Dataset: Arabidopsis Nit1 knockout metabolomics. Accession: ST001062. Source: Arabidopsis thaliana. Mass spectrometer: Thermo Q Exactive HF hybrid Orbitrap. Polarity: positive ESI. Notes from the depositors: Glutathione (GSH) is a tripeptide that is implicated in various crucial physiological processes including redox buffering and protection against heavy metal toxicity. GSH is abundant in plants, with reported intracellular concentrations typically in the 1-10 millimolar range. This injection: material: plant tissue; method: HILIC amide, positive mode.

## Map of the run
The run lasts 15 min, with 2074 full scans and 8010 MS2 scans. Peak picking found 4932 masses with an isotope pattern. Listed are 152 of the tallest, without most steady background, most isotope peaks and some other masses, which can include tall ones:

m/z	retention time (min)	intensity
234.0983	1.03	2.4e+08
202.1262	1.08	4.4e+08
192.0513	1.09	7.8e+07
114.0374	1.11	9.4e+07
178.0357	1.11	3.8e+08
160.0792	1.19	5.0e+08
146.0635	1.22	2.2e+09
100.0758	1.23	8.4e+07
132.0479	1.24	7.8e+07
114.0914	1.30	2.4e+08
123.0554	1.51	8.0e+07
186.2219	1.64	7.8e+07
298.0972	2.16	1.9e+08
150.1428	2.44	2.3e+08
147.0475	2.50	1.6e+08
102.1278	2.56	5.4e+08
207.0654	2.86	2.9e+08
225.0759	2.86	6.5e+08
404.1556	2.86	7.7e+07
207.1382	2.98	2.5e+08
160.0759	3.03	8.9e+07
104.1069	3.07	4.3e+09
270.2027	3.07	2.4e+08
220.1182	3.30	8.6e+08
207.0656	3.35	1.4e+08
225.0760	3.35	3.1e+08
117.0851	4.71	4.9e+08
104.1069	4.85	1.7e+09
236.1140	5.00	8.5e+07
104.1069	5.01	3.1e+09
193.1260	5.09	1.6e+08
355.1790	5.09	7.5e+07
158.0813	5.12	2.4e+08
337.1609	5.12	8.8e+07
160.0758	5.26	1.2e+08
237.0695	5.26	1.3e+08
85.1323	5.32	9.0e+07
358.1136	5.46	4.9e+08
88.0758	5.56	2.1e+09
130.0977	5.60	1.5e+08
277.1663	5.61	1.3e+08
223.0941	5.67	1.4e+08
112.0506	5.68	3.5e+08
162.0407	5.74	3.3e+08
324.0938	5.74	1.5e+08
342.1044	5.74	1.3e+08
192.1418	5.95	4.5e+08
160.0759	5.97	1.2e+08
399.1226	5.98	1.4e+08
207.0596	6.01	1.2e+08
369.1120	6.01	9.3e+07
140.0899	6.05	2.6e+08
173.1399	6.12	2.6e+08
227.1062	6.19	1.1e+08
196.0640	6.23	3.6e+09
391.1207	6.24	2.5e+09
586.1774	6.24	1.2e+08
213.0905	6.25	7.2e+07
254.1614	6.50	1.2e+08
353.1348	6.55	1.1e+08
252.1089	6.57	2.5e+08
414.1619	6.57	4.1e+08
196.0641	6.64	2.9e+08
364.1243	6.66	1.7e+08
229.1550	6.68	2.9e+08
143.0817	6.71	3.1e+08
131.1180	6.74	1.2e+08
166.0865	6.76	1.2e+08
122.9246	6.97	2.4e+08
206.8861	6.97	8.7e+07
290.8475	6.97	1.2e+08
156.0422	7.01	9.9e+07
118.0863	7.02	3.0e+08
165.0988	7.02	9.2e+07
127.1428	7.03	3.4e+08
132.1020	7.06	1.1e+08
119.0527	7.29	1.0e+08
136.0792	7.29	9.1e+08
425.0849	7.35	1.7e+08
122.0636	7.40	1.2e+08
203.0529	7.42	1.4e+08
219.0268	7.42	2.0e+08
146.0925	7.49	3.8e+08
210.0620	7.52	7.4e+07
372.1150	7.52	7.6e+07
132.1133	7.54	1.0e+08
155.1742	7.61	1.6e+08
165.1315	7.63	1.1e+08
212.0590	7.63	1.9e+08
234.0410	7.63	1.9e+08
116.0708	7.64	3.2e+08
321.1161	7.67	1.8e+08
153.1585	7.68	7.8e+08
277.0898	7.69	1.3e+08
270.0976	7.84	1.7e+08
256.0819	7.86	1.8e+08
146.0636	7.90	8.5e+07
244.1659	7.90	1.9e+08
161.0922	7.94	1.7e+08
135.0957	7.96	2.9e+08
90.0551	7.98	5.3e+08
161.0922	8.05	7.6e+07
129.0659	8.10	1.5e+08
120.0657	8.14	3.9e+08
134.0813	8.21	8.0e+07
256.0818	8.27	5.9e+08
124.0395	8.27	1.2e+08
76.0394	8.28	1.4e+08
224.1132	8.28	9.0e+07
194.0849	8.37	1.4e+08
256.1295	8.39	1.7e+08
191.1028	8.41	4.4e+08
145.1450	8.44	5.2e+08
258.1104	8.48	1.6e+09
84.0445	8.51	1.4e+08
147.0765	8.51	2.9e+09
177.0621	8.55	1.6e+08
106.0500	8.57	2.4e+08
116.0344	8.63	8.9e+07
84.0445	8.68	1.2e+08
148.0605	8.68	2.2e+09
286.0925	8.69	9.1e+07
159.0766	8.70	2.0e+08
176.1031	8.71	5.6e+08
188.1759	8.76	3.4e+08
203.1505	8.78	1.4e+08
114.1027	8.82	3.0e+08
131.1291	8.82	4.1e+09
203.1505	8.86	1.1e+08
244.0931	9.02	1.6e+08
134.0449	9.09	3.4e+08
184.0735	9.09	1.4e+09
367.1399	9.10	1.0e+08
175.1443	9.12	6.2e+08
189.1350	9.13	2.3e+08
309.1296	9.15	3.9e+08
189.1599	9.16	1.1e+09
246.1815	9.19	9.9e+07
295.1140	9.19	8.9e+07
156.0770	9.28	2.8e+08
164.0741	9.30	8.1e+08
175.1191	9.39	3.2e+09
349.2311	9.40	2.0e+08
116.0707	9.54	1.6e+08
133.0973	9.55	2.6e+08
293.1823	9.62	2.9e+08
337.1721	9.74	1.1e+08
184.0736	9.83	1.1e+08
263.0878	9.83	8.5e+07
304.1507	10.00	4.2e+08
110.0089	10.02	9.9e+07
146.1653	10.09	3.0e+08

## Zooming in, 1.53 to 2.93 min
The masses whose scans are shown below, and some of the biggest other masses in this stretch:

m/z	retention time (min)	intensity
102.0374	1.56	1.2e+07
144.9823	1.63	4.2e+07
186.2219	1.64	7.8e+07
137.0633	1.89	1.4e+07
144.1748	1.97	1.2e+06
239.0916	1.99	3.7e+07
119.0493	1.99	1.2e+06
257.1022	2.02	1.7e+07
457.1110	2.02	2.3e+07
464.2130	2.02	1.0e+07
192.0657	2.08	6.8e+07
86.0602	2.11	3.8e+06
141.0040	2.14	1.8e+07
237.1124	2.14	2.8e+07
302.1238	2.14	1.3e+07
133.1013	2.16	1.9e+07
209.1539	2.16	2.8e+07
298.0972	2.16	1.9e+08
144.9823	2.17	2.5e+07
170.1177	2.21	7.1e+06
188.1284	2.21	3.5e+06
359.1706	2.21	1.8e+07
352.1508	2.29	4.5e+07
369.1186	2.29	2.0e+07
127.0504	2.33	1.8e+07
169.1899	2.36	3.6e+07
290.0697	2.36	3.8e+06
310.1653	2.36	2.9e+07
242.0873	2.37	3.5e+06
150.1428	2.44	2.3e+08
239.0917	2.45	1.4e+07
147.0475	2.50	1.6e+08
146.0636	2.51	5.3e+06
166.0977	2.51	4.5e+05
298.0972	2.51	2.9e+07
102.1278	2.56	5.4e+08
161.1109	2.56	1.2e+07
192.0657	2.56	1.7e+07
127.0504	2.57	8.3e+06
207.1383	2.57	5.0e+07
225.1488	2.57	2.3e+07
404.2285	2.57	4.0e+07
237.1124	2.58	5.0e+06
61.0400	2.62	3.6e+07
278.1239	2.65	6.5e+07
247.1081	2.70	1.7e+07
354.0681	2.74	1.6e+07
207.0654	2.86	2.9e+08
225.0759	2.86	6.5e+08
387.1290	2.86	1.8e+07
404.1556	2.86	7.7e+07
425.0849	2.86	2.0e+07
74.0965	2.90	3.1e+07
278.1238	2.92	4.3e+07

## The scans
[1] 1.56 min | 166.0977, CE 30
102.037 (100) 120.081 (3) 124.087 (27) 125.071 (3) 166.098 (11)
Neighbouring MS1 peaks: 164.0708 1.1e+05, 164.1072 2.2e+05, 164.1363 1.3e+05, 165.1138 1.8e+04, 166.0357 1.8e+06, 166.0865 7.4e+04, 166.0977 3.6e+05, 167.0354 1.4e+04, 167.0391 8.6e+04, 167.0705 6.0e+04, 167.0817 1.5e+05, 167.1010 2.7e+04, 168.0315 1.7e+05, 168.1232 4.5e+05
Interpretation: C8H12N3O+; most likely C8H11N3O as [M+H]+. No structure assigned. Some main peaks are unassigned, so the spectrum may be mixed. The spectrum may be mixed.

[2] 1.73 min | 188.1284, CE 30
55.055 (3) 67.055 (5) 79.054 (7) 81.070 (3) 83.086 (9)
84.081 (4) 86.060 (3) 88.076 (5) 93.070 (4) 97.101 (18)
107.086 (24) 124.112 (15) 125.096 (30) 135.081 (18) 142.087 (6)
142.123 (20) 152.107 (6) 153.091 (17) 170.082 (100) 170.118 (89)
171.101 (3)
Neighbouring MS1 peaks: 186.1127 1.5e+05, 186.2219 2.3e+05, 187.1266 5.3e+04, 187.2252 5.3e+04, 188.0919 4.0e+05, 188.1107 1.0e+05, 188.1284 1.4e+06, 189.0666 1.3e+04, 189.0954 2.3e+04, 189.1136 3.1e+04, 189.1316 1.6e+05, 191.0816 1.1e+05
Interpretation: C9H18NO3+; most likely C9H17NO3 as [M+H]+. No structure assigned.
Peak formulas, by exact mass:
67.055 = C5H7+
79.054 = C6H7+
83.086 = C6H11+
88.076 = C4H10NO+
93.070 = C7H9+
97.101 = C7H13+ (C2H5NO3 lost)
107.086 = C8H11+
124.112 = C8H14N+ (CH2O2 + H2O lost)
125.096 = C8H13O+ (CH5NO2 lost)
135.081 = C9H11O+ (2 H2O + NH3 lost)
142.087 = C7H12NO2+ (C2H6O lost)
142.123 = C8H16NO+ (CH2O2 lost)
152.107 = C9H14NO+ (2 H2O lost)
153.091 = C9H13O2+ (H2O + NH3 lost)
170.118 = C9H16NO2+ (H2O lost)
Candidates for C9H17NO3 [M+H]+, with the chance of each:
0.34 9-amino-9-oxononanoic acid, NC(=O)CCCCCCCC(=O)O
0.07 8-amino-7-oxononanoic acid, CC(N)C(=O)CCCCCC(=O)O
0.05 8-amino-2-methyl-8-oxooctanoic acid, CC(CCCCCC(N)=O)C(=O)O
0.54 none of these

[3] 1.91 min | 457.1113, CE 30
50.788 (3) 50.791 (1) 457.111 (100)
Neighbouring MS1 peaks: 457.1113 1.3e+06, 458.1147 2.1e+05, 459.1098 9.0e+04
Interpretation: Tentative composition C21H22NaO10+. This scan alone may not settle the call.

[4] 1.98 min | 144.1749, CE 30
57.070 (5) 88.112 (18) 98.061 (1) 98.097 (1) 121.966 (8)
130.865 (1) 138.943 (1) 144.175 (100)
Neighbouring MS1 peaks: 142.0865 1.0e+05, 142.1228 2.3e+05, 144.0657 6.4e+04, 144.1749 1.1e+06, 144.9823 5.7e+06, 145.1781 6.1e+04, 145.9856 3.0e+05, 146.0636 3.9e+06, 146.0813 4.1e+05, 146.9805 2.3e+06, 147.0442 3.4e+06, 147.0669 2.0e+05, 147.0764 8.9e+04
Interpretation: C9H22N+; most likely C9H21N as [M+H]+. No structure assigned. This scan alone may not settle the call.
Peak formulas, by exact mass:
57.070 = C4H9+ (C5H13N lost)
88.112 = C5H14N+ (C4H8 lost)
144.175 = precursor
Candidates for C9H21N [M+H]+, with the chance of each:
0.09 Tripropylamine, CCCN(CCC)CCC
0.04 N-ethyl-N-propylbutan-1-amine, CCCCN(CC)CCC (in silico)
0.87 none of these

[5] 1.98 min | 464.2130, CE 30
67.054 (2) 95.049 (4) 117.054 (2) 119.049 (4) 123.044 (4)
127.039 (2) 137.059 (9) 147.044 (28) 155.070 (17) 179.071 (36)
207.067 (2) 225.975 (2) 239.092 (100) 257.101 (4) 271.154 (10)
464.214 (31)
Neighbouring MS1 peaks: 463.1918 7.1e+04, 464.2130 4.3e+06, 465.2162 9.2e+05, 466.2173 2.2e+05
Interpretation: Tentative composition C20H34NO11+.
Peak formulas, by exact mass:
137.059 = C8H9O2+
147.044 = C9H7O2+
155.070 = C8H11O3+
179.071 = C10H11O3+
239.092 = C12H15O5+
271.154 = C14H23O5+
464.214 = precursor

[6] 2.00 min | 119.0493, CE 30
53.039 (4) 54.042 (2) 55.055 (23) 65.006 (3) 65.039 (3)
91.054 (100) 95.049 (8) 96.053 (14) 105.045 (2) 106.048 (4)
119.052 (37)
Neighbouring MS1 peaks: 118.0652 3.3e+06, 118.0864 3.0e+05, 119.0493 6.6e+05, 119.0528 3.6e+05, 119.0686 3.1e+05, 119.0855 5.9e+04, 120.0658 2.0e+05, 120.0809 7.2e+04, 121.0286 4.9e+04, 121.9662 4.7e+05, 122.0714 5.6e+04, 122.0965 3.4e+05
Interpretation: Tentative composition C8H7O+. The spectrum may be mixed.
Peak formulas, by exact mass:
91.054 = C7H7+ (CO lost)
Candidates, with the chance of each:
0.07 Benzofuran, c1ccc2occc2c1 as [M+H]+
0.05 Phenylacetic acid, O=C(O)Cc1ccccc1 as [M+H-H2O]+
0.03 Isobenzofuran, c1ccc2cocc2c1 as [M+H]+
0.85 none of these

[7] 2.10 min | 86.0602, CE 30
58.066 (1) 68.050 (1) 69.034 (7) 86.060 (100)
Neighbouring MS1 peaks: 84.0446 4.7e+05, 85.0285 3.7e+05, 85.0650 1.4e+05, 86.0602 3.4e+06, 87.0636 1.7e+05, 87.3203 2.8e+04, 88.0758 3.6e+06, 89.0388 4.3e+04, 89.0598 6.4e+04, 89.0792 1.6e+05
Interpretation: Tentatively 2-Pyrrolidinone, OC1=NCCC1 or a related isomer (C4H7NO, [M+H]+).
Peak formulas, by exact mass:
58.066 = C3H8N+ (CO lost)
68.050 = C4H6N+ (H2O lost)
69.034 = C4H5O+ (NH3 lost)
86.060 = precursor
Candidates, with the chance of each:
0.33 2-Pyrrolidinone, OC1=NCCC1 as [M+H]+
0.05 gamma-Aminobutyric acid, NCCCC(=O)O as [M+H-H2O]+
0.62 none of these

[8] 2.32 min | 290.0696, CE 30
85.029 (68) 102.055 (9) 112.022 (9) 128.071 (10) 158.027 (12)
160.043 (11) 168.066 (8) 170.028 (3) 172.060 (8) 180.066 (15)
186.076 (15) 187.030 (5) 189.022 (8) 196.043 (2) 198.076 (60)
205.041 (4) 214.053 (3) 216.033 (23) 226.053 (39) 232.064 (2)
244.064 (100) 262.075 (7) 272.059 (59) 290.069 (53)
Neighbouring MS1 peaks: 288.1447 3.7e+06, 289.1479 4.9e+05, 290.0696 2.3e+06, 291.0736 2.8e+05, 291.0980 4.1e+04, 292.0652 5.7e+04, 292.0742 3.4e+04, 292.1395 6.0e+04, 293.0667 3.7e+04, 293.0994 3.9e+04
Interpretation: C11H16NO6S+; most likely C11H15NO6S as [M+H]+. No structure assigned.
Peak formulas, by exact mass:
85.029 = C4H5O2+
102.055 = C4H8NO2+
112.022 = C5H6NS+
128.071 = C6H10NO2+
158.027 = C6H8NO2S+
160.043 = C6H10NO2S+
168.066 = C8H10NO3+
172.060 = C7H10NO4+
180.066 = C9H10NO3+
186.076 = C8H12NO4+
189.022 = C7H9O4S+
198.076 = C9H12NO4+ (C2H4O2S lost)
216.033 = C8H10NO4S+ (C3H6O2 lost)
226.053 = C10H12NO3S+ (CH2O2 + H2O lost)
244.064 = C10H14NO4S+ (CH2O2 lost)
262.075 = C10H16NO5S+ (CO lost)
272.059 = C11H14NO5S+ (H2O lost)
290.069 = precursor

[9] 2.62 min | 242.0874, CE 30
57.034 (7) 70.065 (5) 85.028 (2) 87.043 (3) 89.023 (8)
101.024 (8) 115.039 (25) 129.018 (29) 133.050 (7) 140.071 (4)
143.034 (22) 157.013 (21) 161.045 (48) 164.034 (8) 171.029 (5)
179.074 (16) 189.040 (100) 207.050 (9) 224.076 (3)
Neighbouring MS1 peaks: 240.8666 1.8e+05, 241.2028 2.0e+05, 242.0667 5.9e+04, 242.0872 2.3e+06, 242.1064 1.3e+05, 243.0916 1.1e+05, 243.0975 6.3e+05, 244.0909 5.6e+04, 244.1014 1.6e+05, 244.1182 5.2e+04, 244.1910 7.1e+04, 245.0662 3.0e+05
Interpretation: C7H16NO8+; most likely C7H12O8 as [M+NH4]+. No structure assigned.
Peak formulas, by exact mass:
57.034 = C3H5O+
89.023 = C3H5O3+
101.024 = C4H5O3+
115.039 = C5H7O3+
129.018 = C5H5O4+
133.050 = C5H9O4+
143.034 = C6H7O4+
157.013 = C6H5O5+
161.045 = C6H9O5+
171.029 = C7H7O5+
189.040 = C7H9O6+ (2 H2O + NH3 lost)
207.050 = C7H11O7+ (H2O + NH3 lost)
Candidates for C7H12O8 [M+NH4]+, with the chance of each:
0.07 2,3,5-trihydroxy-4-methoxyhexanedioic acid, COC(C(O)C(=O)O)C(O)C(O)C(=O)O
0.04 3,4,5,6-tetrahydroxy-4-methoxyoxane-2-carboxylic acid, COC1(O)C(O)C(O)OC(C(=O)O)C1O
0.04 3,4,5,6-tetrahydroxy-3-methoxyoxane-2-carboxylic acid, COC1(O)C(C(=O)O)OC(O)C(O)C1O
0.03 2,3,4-trihydroxy-5-methoxyhexanedioic acid, COC(C(=O)O)C(O)C(O)C(O)C(=O)O (in silico)
0.82 none of these

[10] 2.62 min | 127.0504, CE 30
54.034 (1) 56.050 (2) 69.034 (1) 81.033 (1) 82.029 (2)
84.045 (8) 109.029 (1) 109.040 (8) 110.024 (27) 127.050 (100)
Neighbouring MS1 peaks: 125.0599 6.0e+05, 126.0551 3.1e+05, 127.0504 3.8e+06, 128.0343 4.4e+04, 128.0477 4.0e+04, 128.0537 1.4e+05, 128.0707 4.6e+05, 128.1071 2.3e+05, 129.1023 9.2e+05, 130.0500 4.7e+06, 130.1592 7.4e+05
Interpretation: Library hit: Thymine; C5H6N2O2; [M+H]+; Cc1cnc(O)nc1O.
Peak formulas, by exact mass:
54.034 = C3H4N+ (C2H3NO2 lost)
56.050 = C3H6N+ (C2HNO2 lost)
82.029 = C4H4NO+ (CH3NO lost)
84.045 = C4H6NO+ (HNCO lost)
109.040 = C5H5N2O+ (H2O lost)
110.024 = C5H4NO2+ (NH3 lost)
127.050 = precursor

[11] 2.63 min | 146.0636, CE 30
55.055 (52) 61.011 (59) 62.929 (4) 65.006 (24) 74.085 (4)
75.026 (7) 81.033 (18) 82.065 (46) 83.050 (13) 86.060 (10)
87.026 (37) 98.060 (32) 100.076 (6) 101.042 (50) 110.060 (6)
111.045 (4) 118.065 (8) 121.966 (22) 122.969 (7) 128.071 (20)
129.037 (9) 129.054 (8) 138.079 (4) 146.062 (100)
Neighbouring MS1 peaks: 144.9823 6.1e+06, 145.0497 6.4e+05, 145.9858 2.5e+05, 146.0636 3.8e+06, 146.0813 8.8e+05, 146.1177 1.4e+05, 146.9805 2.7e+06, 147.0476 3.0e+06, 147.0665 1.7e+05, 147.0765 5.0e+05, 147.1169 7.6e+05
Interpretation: The ion is C6H12NOS+.
Peak formulas, by exact mass:
55.055 = C4H7+ (C2H5NOS lost)
61.011 = C2H5S+ (C4H7NO lost)
65.006 = CH5OS+ (C5H7N lost)
75.026 = C3H7S+ (C3H5NO lost)
81.033 = C5H5O+
82.065 = C5H8N+ (CH4OS lost)
83.050 = C5H7O+ (CH5NS lost)
86.060 = C4H8NO+ (C2H4S lost)
87.026 = C4H7S+ (C2H5NO lost)
98.060 = C5H8NO+ (CH4S lost)
100.076 = C5H10NO+ (CH2S lost)
101.042 = C5H9S+ (CH3NO lost)
110.060 = C6H8NO+
129.037 = C6H9OS+ (NH3 lost)
146.062 = precursor

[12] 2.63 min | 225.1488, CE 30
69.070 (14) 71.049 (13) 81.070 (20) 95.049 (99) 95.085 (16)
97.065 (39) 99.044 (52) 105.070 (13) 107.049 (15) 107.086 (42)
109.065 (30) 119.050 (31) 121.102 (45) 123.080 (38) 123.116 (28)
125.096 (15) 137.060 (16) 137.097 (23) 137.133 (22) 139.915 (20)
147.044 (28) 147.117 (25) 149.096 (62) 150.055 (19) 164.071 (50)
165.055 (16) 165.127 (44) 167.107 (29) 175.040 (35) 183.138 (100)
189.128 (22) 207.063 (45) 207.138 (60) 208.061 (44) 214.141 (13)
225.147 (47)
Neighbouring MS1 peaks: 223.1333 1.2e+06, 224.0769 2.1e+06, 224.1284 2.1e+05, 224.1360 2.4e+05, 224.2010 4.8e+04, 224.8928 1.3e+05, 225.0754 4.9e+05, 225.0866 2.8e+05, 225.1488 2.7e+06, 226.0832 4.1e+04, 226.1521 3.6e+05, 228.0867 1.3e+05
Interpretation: The ion is C13H21O3+.
Peak formulas, by exact mass:
69.070 = C5H9+
71.049 = C4H7O+
81.070 = C6H9+
95.049 = C6H7O+
95.085 = C7H11+
97.065 = C6H9O+
99.044 = C5H7O2+
105.070 = C8H9+
107.049 = C7H7O+
107.086 = C8H11+
109.065 = C7H9O+
119.050 = C8H7O+
121.102 = C9H13+
123.080 = C8H11O+
123.116 = C9H15+
125.096 = C8H13O+
137.060 = C8H9O2+ (C5H12O lost)
137.097 = C9H13O+ (C4H8O2 lost)
137.133 = C10H17+ (C3H4O3 lost)
147.117 = C11H15+ (C2H6O3 lost)
149.096 = C10H13O+ (C3H8O2 lost)
165.127 = C11H17O+ (C2H4O2 lost)
167.107 = C10H15O2+ (C3H6O lost)
183.138 = C11H19O2+ (C2H2O lost)
189.128 = C13H17O+ (2 H2O lost)
207.138 = C13H19O2+ (H2O lost)
225.147 = precursor

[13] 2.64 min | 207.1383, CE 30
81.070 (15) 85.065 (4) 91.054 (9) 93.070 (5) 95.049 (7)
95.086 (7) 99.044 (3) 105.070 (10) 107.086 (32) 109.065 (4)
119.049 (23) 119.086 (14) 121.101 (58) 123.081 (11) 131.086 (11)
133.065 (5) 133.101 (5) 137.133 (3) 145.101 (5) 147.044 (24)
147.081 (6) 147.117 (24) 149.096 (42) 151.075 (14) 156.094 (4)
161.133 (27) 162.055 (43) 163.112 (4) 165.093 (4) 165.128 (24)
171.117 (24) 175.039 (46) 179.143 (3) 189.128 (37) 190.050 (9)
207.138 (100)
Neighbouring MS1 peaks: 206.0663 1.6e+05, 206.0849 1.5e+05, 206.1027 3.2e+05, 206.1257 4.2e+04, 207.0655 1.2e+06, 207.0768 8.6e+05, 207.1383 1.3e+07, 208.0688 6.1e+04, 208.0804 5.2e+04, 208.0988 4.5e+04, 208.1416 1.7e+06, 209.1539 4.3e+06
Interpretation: The ion is C13H19O2+.
Peak formulas, by exact mass:
81.070 = C6H9+
85.065 = C5H9O+
91.054 = C7H7+
93.070 = C7H9+
95.049 = C6H7O+
95.086 = C7H11+
99.044 = C5H7O2+
105.070 = C8H9+
107.086 = C8H11+
109.065 = C7H9O+ (C6H10O lost)
119.049 = C8H7O+ (C5H12O lost)
119.086 = C9H11+ (C4H8O2 lost)
121.101 = C9H13+ (C4H6O2 lost)
123.081 = C8H11O+ (C5H8O lost)
131.086 = C10H11+ (C3H8O2 lost)
133.065 = C9H9O+ (C4H10O lost)
133.101 = C10H13+ (C3H6O2 lost)
137.133 = C10H17+ (C3H2O2 lost)
145.101 = C11H13+ (C2H6O2 lost)
147.081 = C10H11O+ (C3H8O lost)
147.117 = C11H15+ (C2H4O2 lost)
149.096 = C10H13O+ (C3H6O lost)
151.075 = C9H11O2+ (C4H8 lost)
161.133 = C12H17+ (CH2O2 lost)
163.112 = C11H15O+ (C2H4O lost)
165.128 = C11H17O+ (C2H2O lost)
171.117 = C13H15+ (2 H2O lost)
179.143 = C12H19O+ (CO lost)
189.128 = C13H17O+ (H2O lost)
207.138 = precursor

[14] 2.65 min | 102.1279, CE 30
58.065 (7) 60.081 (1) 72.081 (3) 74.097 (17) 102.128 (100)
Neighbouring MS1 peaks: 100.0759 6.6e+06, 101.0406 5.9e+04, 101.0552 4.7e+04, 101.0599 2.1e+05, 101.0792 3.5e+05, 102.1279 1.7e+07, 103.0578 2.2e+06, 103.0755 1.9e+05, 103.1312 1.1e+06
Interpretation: C6H16N+; most likely C6H15N as [M+H]+. No structure assigned.
Peak formulas, by exact mass:
58.065 = C3H8N+ (C3H8 lost)
60.081 = C3H10N+ (C3H6 lost)
72.081 = C4H10N+ (C2H6 lost)
74.097 = C4H12N+ (C2H4 lost)
102.128 = precursor
Candidates for C6H15N [M+H]+, with the chance of each:
0.45 Triethylamine, CCN(CC)CC
0.55 none of these

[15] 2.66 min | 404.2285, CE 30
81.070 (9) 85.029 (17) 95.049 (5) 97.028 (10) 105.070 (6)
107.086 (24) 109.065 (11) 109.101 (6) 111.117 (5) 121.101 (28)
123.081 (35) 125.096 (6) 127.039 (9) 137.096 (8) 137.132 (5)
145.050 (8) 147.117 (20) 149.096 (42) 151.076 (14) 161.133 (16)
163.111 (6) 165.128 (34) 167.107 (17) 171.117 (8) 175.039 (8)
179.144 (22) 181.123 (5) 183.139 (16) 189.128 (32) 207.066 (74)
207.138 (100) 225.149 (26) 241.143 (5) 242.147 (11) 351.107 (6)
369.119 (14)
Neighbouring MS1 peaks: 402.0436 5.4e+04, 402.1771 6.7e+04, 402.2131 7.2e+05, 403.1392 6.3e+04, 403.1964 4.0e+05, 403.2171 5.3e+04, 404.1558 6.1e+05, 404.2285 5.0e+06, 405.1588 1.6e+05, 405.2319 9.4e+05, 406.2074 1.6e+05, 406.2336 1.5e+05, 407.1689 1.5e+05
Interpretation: C19H34NO8+; most likely C19H30O8 as [M+NH4]+. No structure assigned.
Peak formulas, by exact mass:
81.070 = C6H9+
85.029 = C4H5O2+
95.049 = C6H7O+
97.028 = C5H5O2+
105.070 = C8H9+
107.086 = C8H11+
109.065 = C7H9O+
109.101 = C8H13+
111.117 = C8H15+
121.101 = C9H13+
123.081 = C8H11O+
125.096 = C8H13O+
127.039 = C6H7O3+
137.096 = C9H13O+
137.132 = C10H17+
145.050 = C6H9O4+
147.117 = C11H15+
149.096 = C10H13O+
151.076 = C9H11O2+
161.133 = C12H17+
163.111 = C11H15O+
165.128 = C11H17O+
167.107 = C10H15O2+
171.117 = C13H15+
175.039 = C10H7O3+
179.144 = C12H19O+
181.123 = C11H17O2+
183.139 = C11H19O2+
189.128 = C13H17O+
207.066 = C11H11O4+
207.138 = C13H19O2+
225.149 = C13H21O3+
241.143 = C13H21O4+
Candidates for C19H30O8 [M+NH4]+, with the chance of each:
0.09 CC(=O)C=CC12OC1(C)CC(OC1OC(CO)C(O)C(O)C1O)CC2(C)C
0.03 Sonchuionoside C, CC(=O)C=CC1=C(C)C(O)C(OC2OC(CO)C(O)C(O)C2O)CC1(C)C
0.88 none of these

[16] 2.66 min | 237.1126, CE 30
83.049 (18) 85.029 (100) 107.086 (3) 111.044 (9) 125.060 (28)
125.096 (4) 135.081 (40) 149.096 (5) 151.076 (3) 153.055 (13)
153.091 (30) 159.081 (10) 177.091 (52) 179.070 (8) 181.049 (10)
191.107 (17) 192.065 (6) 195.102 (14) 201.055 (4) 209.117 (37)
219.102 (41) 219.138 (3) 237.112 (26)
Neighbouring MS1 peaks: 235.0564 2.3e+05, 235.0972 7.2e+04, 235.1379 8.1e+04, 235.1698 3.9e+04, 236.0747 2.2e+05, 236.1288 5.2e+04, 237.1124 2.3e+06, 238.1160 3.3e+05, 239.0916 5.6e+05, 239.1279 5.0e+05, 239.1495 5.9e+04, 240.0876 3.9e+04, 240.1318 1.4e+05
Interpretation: C13H17O4+; most likely C13H16O4 as [M+H]+. No structure assigned.
Peak formulas, by exact mass:
83.049 = C5H7O+
85.029 = C4H5O2+
111.044 = C6H7O2+
125.060 = C7H9O2+
135.081 = C9H11O+
149.096 = C10H13O+ (C3H4O3 lost)
153.055 = C8H9O3+ (C5H8O lost)
153.091 = C9H13O2+ (C4H4O2 lost)
159.081 = C11H11O+ (C2H6O3 lost)
177.091 = C11H13O2+ (C2H4O2 lost)
179.070 = C10H11O3+ (C3H6O lost)
181.049 = C9H9O4+ (C4H8 lost)
191.107 = C12H15O2+ (CH2O2 lost)
195.102 = C11H15O3+ (C2H2O lost)
209.117 = C12H17O3+ (CO lost)
219.102 = C13H15O3+ (H2O lost)
237.112 = precursor
Candidates for C13H16O4 [M+H]+, with the chance of each:
0.08 CC1(C)CC(=O)C2=C(C1)OC1OC(=O)CC21C
0.05 CC1(C)CC(=O)C2=C(C1)OC1(C)OC(=O)CC21
0.87 none of these

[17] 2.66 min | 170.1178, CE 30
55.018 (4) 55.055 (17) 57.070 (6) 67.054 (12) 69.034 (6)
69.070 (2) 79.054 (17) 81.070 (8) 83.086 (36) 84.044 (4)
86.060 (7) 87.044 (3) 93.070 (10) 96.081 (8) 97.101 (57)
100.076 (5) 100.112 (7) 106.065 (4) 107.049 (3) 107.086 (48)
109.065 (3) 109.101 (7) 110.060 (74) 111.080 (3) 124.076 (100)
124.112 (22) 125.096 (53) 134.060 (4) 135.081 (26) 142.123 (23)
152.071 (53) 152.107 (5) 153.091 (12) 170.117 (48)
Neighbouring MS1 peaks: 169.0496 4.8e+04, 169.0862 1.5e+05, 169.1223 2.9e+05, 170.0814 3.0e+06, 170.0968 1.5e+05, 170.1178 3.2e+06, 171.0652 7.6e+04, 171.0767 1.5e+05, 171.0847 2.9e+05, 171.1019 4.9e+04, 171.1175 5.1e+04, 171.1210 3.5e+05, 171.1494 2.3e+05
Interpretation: The ion is C9H16NO2+.
Peak formulas, by exact mass:
55.018 = C3H3O+
55.055 = C4H7+
57.070 = C4H9+
67.054 = C5H7+
69.034 = C4H5O+
79.054 = C6H7+ (C3H9NO2 lost)
81.070 = C6H9+ (C3H7NO2 lost)
83.086 = C6H11+ (C3H5NO2 lost)
86.060 = C4H8NO+ (C5H8O lost)
93.070 = C7H9+ (C2H7NO2 lost)
96.081 = C6H10N+ (C3H6O2 lost)
97.101 = C7H13+ (C2H3NO2 lost)
100.076 = C5H10NO+ (C4H6O lost)
100.112 = C6H14N+ (C3H2O2 lost)
106.065 = C7H8N+
107.086 = C8H11+ (CH5NO2 lost)
109.101 = C8H13+ (CH3NO2 lost)
110.060 = C6H8NO+ (C3H8O lost)
124.076 = C7H10NO+ (C2H6O lost)
124.112 = C8H14N+ (CH2O2 lost)
125.096 = C8H13O+ (CH3NO lost)
135.081 = C9H11O+ (H2O + NH3 lost)
142.123 = C8H16NO+ (CO lost)
152.107 = C9H14NO+ (H2O lost)
153.091 = C9H13O2+ (NH3 lost)
170.117 = precursor

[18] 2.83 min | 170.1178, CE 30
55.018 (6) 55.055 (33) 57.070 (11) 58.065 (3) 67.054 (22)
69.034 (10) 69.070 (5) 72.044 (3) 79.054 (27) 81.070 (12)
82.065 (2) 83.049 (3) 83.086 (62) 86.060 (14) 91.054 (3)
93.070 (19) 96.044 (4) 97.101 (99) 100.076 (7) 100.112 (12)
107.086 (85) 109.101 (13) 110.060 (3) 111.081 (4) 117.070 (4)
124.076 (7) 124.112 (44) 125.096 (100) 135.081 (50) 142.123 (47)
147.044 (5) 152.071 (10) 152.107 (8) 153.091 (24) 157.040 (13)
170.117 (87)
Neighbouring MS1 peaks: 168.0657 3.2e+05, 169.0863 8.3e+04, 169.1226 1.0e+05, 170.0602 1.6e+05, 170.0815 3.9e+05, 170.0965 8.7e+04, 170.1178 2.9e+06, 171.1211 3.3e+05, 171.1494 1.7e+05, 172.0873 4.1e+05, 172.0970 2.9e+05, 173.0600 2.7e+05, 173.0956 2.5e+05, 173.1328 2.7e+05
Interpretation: The ion is C9H16NO2+.
Peak formulas, by exact mass:
55.018 = C3H3O+
55.055 = C4H7+
57.070 = C4H9+
67.054 = C5H7+
69.034 = C4H5O+
69.070 = C5H9+
79.054 = C6H7+ (C3H9NO2 lost)
81.070 = C6H9+ (C3H7NO2 lost)
83.086 = C6H11+ (C3H5NO2 lost)
86.060 = C4H8NO+ (C5H8O lost)
93.070 = C7H9+ (C2H7NO2 lost)
97.101 = C7H13+ (C2H3NO2 lost)
100.076 = C5H10NO+ (C4H6O lost)
100.112 = C6H14N+ (C3H2O2 lost)
107.086 = C8H11+ (CH5NO2 lost)
109.101 = C8H13+ (CH3NO2 lost)
111.081 = C7H11O+ (C2H5NO lost)
124.076 = C7H10NO+ (C2H6O lost)
124.112 = C8H14N+ (CH2O2 lost)
125.096 = C8H13O+ (CH3NO lost)
135.081 = C9H11O+ (H2O + NH3 lost)
142.123 = C8H16NO+ (CO lost)
152.107 = C9H14NO+ (H2O lost)
153.091 = C9H13O2+ (NH3 lost)
170.117 = precursor

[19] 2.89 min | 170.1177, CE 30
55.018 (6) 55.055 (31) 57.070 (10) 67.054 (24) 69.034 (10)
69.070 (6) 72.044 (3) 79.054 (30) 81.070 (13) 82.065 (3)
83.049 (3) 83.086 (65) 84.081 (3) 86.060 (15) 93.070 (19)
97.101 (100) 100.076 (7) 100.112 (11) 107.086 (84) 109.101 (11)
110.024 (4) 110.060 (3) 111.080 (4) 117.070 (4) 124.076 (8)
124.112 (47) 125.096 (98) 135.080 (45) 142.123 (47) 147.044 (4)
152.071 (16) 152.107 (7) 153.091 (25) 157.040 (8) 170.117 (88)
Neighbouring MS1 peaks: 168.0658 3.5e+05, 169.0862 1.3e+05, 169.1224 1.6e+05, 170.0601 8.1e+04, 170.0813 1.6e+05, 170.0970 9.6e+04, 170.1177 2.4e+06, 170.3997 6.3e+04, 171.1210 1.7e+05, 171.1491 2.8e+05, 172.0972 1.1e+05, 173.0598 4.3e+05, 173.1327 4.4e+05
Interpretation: The ion is C9H16NO2+.
Peak formulas, by exact mass:
55.018 = C3H3O+
55.055 = C4H7+
57.070 = C4H9+
67.054 = C5H7+
69.034 = C4H5O+
69.070 = C5H9+
79.054 = C6H7+ (C3H9NO2 lost)
81.070 = C6H9+ (C3H7NO2 lost)
83.086 = C6H11+ (C3H5NO2 lost)
86.060 = C4H8NO+ (C5H8O lost)
93.070 = C7H9+ (C2H7NO2 lost)
97.101 = C7H13+ (C2H3NO2 lost)
100.076 = C5H10NO+ (C4H6O lost)
100.112 = C6H14N+ (C3H2O2 lost)
107.086 = C8H11+ (CH5NO2 lost)
109.101 = C8H13+ (CH3NO2 lost)
111.080 = C7H11O+ (C2H5NO lost)
124.076 = C7H10NO+ (C2H6O lost)
124.112 = C8H14N+ (CH2O2 lost)
125.096 = C8H13O+ (CH3NO lost)
135.080 = C9H11O+ (H2O + NH3 lost)
142.123 = C8H16NO+ (CO lost)
152.107 = C9H14NO+ (H2O lost)
153.091 = C9H13O2+ (NH3 lost)
170.117 = precursor
Candidates for C9H17NO3 [M+H-H2O]+, with the chance of each:
0.10 9-amino-9-oxononanoic acid, NC(=O)CCCCCCCC(=O)O
0.90 none of these

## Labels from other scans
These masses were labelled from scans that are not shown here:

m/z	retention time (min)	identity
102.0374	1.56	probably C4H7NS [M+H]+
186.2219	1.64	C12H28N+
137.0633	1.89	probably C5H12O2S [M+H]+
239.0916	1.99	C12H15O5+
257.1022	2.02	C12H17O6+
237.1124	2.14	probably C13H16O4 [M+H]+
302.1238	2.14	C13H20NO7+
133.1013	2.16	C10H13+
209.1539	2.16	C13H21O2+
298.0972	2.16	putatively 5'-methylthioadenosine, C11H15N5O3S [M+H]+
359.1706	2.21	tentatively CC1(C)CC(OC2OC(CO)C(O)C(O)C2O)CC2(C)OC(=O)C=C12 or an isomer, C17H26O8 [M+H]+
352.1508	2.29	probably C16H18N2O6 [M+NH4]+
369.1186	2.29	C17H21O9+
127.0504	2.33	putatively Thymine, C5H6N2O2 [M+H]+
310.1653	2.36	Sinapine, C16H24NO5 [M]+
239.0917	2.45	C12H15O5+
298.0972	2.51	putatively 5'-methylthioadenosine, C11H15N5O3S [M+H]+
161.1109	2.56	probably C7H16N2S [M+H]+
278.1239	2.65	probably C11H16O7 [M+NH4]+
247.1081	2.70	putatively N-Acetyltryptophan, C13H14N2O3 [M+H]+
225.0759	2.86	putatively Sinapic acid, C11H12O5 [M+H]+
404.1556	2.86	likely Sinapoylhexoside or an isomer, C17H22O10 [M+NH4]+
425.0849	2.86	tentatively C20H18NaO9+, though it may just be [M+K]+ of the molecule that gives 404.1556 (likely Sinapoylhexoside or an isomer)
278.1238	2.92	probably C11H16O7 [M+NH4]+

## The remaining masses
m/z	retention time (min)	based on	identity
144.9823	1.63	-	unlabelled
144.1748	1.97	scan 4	probably C9H21N [M+H]+
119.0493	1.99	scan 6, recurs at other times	tentatively C8H7O+ (the spectrum may be mixed) (perhaps background, or a peak's tail)
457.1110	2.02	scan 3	tentatively C21H22NaO10+
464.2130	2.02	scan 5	tentatively C20H34NO11+
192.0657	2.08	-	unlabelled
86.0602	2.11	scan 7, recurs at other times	tentatively 2-Pyrrolidinone or an isomer, C4H7NO [M+H]+ (perhaps background, or a peak's tail)
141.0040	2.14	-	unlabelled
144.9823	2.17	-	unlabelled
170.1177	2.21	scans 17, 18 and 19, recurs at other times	C9H16NO2+ (perhaps background, or a peak's tail)
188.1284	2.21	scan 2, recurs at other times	probably C9H17NO3 [M+H]+ (perhaps background, or a peak's tail)
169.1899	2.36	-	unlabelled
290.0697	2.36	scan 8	probably C11H15NO6S [M+H]+
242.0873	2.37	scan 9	probably C7H12O8 [M+NH4]+
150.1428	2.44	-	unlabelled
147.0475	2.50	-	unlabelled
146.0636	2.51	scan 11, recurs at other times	C6H12NOS+ (perhaps background, or a peak's tail)
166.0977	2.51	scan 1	probably C8H11N3O [M+H]+ (the spectrum may be mixed)
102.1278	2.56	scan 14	probably C6H15N [M+H]+
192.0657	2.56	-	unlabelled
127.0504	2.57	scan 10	putatively Thymine, C5H6N2O2 [M+H]+
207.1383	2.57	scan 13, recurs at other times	C13H19O2+ (perhaps background, or a peak's tail)
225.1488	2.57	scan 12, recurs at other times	C13H21O3+ (perhaps background, or a peak's tail)
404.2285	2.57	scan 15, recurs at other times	probably C19H30O8 [M+NH4]+ (perhaps background, or a peak's tail)
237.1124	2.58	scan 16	probably C13H16O4 [M+H]+
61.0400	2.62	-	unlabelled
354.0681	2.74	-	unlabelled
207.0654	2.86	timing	probably [M+H-H2O]+ of the molecule that gives 225.0759 (putatively Sinapic acid)
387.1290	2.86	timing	probably [M+H]+ of the molecule that gives 404.1556 (likely Sinapoylhexoside or an isomer)
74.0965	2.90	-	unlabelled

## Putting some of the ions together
- At 2.86 min, 2 masses probably come from one molecule, putatively Sinapic acid (C11H12O5): 225.0759 [M+H]+ and 207.0654 [M+H-H2O]+.
- At 2.86 min, 2 masses probably come from one molecule, likely Sinapoylhexoside or an isomer (C17H22O10): 404.1556 [M+NH4]+ and 387.1290 [M+H]+.